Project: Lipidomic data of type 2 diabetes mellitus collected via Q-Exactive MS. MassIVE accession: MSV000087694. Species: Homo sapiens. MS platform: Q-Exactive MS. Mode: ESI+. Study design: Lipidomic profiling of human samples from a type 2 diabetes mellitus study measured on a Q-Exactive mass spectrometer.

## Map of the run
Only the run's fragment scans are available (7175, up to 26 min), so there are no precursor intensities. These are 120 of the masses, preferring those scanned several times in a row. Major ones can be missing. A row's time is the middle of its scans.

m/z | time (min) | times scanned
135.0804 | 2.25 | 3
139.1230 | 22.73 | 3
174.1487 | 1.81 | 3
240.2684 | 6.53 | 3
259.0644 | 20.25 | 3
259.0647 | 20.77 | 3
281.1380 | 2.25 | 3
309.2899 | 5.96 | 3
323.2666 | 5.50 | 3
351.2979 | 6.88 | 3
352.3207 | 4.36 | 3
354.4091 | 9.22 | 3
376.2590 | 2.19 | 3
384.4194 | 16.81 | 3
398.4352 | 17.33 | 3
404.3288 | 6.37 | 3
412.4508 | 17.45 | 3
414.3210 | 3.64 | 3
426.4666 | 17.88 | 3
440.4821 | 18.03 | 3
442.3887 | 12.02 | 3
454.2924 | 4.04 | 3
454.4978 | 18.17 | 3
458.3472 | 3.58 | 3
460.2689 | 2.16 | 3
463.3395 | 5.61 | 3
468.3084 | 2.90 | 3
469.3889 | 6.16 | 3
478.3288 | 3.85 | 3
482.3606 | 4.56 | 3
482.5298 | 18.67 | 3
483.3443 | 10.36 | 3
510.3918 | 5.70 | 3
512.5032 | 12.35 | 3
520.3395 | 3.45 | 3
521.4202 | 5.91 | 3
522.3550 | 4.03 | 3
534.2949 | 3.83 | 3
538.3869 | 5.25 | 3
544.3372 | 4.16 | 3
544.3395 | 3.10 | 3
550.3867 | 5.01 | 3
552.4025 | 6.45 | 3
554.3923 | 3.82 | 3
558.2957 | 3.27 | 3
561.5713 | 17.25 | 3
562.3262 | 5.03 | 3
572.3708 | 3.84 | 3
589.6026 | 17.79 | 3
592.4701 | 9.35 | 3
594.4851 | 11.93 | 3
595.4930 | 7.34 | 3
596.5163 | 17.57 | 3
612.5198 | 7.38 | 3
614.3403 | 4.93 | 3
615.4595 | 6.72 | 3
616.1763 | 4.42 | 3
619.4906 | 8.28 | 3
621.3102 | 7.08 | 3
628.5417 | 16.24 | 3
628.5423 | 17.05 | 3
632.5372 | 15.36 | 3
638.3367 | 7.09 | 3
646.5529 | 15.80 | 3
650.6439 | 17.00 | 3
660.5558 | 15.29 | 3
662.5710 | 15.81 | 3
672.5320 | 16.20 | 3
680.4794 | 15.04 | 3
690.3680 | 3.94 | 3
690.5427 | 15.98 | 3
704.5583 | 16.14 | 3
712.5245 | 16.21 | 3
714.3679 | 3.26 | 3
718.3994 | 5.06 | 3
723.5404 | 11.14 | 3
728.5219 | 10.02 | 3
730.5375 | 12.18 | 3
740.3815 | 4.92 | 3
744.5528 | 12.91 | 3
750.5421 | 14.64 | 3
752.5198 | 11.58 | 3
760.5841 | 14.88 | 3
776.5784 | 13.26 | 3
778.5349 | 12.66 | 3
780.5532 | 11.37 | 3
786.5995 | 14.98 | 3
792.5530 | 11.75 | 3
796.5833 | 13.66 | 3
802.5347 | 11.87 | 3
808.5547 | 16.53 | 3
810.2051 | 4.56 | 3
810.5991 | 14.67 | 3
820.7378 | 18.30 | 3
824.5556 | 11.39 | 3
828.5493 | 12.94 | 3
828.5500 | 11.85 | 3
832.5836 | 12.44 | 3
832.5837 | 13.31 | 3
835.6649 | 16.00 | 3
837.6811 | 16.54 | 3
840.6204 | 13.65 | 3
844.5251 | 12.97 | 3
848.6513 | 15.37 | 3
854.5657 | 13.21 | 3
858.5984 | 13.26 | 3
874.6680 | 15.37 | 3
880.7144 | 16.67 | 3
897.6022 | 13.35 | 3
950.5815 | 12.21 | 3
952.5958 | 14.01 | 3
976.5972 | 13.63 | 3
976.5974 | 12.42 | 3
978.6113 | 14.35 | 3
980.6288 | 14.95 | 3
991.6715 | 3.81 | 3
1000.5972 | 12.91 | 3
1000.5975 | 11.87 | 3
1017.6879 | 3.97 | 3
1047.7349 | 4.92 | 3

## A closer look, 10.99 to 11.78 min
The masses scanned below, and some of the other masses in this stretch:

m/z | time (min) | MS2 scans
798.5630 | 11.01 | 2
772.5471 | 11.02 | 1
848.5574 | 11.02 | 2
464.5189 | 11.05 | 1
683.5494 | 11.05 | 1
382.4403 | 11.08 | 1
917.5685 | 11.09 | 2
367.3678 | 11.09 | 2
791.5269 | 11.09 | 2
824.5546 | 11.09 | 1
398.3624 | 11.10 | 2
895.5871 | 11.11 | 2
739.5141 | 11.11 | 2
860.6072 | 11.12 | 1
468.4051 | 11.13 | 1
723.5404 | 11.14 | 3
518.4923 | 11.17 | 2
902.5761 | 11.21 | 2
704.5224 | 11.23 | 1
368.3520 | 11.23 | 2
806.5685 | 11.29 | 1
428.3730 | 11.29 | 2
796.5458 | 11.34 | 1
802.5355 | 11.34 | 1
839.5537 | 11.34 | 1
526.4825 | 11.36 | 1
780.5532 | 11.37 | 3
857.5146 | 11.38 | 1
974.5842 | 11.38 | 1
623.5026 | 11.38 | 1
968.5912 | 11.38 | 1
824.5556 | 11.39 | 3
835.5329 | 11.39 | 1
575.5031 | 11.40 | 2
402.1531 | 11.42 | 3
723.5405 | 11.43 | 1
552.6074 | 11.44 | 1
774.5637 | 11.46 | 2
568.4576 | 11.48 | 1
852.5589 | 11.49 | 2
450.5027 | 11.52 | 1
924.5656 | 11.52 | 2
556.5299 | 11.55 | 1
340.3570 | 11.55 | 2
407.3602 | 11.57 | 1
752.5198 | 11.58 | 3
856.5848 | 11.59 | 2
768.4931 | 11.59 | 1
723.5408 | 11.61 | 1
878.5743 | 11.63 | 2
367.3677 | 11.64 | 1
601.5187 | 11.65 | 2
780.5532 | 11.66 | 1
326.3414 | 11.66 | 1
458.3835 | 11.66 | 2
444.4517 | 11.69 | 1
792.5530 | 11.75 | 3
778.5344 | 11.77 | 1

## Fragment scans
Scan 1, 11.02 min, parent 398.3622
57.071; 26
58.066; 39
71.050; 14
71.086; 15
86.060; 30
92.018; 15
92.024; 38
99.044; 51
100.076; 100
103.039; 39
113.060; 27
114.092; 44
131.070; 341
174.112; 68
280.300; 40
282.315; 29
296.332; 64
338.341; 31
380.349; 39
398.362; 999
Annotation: Assigned product ions: 296.332 C20H42N+, 174.112 C8H16NO3+, 131.070 C6H11O3+, 100.076 C5H10NO+. Ion C24H48NO3+; neutral C24H47NO3, RDBE 2; structure open.

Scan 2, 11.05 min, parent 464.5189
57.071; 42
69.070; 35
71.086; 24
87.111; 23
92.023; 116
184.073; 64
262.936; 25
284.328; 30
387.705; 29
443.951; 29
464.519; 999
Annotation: Fragments with one fitting formula: 71.086 C5H11+, 69.070 C5H9+, 57.071 C4H9+.

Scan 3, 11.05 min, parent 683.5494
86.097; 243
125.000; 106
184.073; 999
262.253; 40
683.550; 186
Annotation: Fragments: 184.073 C5H15NO4P+, 86.097 C5H12N+. C39H76N2O5P+; most likely C39H77N2O6P as [M+H-H2O]+. No structure assigned.

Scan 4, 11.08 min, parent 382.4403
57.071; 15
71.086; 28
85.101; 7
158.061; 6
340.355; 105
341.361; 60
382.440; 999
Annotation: Best ion formula, uncertain: C26H56N+. This scan alone may not settle the call.

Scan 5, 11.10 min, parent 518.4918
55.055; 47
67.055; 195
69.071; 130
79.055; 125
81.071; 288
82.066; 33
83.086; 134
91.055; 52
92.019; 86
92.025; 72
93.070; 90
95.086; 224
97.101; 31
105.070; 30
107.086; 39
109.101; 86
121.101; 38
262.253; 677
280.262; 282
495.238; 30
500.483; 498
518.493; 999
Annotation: Composition C34H64NO2+; not identified further.

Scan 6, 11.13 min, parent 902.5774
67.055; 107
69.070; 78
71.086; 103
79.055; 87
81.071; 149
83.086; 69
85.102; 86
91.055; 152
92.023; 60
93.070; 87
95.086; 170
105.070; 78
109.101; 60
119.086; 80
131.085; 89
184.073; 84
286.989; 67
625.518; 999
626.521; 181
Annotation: [M+NH4]+ of PI 38:5, C47H81O13P (rule-based lipid annotation).

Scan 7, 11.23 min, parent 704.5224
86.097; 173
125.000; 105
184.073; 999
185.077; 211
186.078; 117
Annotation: [M+H]+ of PC 30:1, C38H74NO8P (rule-based lipid annotation).

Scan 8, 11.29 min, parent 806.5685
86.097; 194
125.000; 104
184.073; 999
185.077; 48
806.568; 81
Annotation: Fragment formulas: 184.073 C5H15NO4P+, 125.000 C2H6O4P+, 86.097 C5H12N+. Level 3: PC 38:6 | C46H80NO8P | [M+H]+.

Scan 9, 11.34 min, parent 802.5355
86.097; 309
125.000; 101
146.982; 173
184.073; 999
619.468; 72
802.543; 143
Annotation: Composition C44H78NNaO8P+; not identified further. This ion alone may not settle the call.

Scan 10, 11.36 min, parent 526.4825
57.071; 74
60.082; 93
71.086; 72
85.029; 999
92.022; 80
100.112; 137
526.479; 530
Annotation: CAR 25:0, C32H63NO4, [M+H]+; acylcarnitine by its class-specific fragments. The spectrum gives chain length, not branching or attachment site.

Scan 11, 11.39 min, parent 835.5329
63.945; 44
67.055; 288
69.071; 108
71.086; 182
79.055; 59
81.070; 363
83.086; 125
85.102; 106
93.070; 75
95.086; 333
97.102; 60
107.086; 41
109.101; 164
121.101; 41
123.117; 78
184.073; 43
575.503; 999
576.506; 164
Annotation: Lipid PI 34:2 (C43H79O13P, [M+H]+); chains and positions are not fixed.

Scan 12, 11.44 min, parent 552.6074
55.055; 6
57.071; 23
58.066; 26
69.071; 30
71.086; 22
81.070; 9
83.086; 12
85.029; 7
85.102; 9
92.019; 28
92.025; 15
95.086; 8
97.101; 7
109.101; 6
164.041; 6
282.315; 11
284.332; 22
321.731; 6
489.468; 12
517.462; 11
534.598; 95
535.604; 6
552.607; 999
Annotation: Fragment formulas: 534.598 C37H76N+, 69.071 C5H9+. C37H78NO+; most likely C37H77NO as [M+H]+. No structure assigned.
Chance of each structure for C37H77NO [M+H]+: CCCCCCCCCCCCCCCCCCN(C)CC(O)CCCCCCCCCCCCCCCC (in silico) (0.12); something else (0.88)

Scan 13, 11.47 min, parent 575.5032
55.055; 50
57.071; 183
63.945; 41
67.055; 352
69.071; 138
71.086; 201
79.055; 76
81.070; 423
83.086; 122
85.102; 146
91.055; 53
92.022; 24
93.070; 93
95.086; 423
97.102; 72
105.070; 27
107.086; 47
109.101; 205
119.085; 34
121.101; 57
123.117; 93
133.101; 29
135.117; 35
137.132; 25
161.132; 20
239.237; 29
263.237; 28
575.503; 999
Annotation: Composition C37H67O4+; not identified further.

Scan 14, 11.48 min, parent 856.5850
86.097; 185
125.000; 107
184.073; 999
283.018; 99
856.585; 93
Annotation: Assigned product ions: 184.073 C5H15NO4P+, 125.000 C2H6O4P+, 86.097 C5H12N+. PC 42:9, C50H82NO8P, [M+H]+; phosphatidylcholine by its class-specific fragments.

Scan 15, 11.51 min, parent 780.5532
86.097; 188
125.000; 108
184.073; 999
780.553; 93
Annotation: Fragments: 184.073 C5H15NO4P+, 125.000 C2H6O4P+, 86.097 C5H12N+. Level 3: PC 36:5 | C44H78NO8P | [M+H]+.

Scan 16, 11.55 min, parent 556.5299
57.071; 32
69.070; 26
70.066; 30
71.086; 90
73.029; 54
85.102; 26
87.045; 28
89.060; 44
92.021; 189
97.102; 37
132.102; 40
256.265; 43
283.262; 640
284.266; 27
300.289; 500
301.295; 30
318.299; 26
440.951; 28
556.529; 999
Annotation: Best ion formula, uncertain: C34H70NO4+.

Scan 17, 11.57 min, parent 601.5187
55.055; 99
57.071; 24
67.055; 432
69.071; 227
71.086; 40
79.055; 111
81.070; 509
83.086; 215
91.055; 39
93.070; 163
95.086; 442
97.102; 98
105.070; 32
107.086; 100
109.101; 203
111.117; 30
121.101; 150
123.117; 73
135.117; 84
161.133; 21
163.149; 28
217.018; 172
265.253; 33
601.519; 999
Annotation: Fragment formulas: 109.101 C8H13+, 95.086 C7H11+, 83.086 C6H11+, 81.070 C6H9+, 69.071 C5H9+, 67.055 C5H7+. C39H69O4+; most likely C39H70O5 as [M+H-H2O]+. No structure assigned.

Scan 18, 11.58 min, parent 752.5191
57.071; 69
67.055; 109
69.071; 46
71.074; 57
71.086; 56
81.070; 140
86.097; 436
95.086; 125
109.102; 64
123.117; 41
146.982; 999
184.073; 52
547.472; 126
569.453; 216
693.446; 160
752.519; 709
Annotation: Tentatively the lipid PC 32:2 (C40H76NO8P, [M+Na]+).

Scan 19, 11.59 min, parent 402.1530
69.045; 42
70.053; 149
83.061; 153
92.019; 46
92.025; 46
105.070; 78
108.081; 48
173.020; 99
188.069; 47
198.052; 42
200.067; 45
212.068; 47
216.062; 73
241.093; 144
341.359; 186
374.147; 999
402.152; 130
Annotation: Fragments with one fitting formula: 105.070 C8H9+, 83.061 C4H7N2+.

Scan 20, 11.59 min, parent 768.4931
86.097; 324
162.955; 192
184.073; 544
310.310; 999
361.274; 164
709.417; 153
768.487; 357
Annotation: Elutes with scan 18, and the two masses fit one molecule, C40H76NO8P, as [M+Na]+ there and [M+K]+ here. That would make the ion C40H76KNO8P+.

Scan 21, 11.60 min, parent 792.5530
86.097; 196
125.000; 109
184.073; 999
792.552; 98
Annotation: Fragment formulas: 184.073 C5H15NO4P+, 125.000 C2H6O4P+, 86.097 C5H12N+. Composition C45H79NO8P+; not identified further.

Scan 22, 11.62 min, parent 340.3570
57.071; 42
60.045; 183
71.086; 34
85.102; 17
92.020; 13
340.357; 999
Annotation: C22H46NO+; most likely C22H45NO as [M+H]+. No structure assigned.
Chance of each structure for C22H45NO [M+H]+: N-icosylacetamide, CCCCCCCCCCCCCCCCCCCCNC(C)=O (0.47); something else (0.53)

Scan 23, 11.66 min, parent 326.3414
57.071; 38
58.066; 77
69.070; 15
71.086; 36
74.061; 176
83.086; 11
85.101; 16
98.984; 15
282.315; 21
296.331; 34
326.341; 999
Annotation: Composition C21H44NO+; not identified further.

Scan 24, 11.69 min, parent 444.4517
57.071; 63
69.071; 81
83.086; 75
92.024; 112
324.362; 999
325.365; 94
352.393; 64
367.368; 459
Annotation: Fragments with one fitting formula: 83.086 C6H11+, 69.071 C5H9+.

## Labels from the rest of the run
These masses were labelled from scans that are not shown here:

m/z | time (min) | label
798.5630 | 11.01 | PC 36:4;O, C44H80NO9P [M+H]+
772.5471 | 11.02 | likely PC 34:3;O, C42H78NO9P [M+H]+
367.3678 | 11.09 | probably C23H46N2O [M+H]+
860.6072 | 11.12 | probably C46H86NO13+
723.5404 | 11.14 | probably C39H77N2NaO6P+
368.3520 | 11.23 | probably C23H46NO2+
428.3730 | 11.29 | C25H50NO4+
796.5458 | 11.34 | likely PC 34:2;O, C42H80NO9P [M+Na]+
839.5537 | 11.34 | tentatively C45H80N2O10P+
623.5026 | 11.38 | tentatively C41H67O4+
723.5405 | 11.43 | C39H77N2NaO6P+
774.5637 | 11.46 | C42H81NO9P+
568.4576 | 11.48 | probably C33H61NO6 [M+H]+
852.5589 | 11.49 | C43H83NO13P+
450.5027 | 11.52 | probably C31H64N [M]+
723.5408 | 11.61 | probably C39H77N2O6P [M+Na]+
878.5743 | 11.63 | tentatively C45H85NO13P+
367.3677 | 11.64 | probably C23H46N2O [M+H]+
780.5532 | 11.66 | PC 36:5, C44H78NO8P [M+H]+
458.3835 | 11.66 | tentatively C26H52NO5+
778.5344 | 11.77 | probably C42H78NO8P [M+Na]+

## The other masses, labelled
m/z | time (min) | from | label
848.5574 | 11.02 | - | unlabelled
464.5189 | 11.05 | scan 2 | unlabelled
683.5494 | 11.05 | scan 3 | probably C39H77N2O6P [M+H-H2O]+
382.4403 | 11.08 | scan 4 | tentatively C26H56N+
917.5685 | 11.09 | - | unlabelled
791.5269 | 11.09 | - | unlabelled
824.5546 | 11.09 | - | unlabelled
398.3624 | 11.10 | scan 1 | C24H48NO3+
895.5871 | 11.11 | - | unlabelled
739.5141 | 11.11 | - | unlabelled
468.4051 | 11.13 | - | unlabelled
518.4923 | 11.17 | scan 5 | C34H64NO2+
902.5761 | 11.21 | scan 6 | PI 38:5, C47H81O13P [M+NH4]+
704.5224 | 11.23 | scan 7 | PC 30:1, C38H74NO8P [M+H]+
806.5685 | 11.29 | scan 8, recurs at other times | PC 38:6, C46H80NO8P [M+H]+ (perhaps background, or a peak's tail)
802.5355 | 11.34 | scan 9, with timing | probably [M+Na]+ of the molecule that gives 780.5532 (PC 36:5)
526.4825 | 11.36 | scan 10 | CAR 25:0, C32H63NO4 [M+H]+
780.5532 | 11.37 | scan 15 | PC 36:5, C44H78NO8P [M+H]+
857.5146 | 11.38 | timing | probably [M+Na]+ of the molecule that gives 835.5329 (PI 34:2)
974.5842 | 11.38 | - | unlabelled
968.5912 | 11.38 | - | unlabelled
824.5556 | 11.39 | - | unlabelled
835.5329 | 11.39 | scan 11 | PI 34:2, C43H79O13P [M+H]+
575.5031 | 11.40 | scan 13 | C37H67O4+
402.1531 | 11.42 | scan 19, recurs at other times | unlabelled (perhaps background, or a peak's tail)
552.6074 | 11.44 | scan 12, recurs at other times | probably C37H77NO [M+H]+ (perhaps background, or a peak's tail)
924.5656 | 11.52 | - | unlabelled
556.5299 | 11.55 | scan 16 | tentatively C34H70NO4+
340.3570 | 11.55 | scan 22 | probably C22H45NO [M+H]+
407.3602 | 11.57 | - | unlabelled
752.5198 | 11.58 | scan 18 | tentatively PC 32:2, C40H76NO8P [M+Na]+
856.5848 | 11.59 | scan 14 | PC 42:9, C50H82NO8P [M+H]+
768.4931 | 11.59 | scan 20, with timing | probably [M+K]+ of the molecule that gives 752.5198 (tentatively PC 32:2)
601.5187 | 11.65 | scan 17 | probably C39H70O5 [M+H-H2O]+
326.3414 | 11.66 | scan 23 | C21H44NO+
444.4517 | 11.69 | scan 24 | unlabelled
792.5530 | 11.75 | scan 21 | C45H79NO8P+

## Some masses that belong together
- At 11.37 min, 2 masses probably come from one molecule, PC 36:5 (C44H78NO8P): 780.5532 [M+H]+ and 802.5355 [M+Na]+.
- At 11.39 min, 2 masses probably come from one molecule, PI 34:2 (C43H79O13P): 835.5329 [M+H]+ and 857.5146 [M+Na]+.
- At 11.58 min, 2 masses probably come from one molecule, tentatively PC 32:2 (C40H76NO8P): 752.5198 [M+Na]+ and 768.4931 [M+K]+.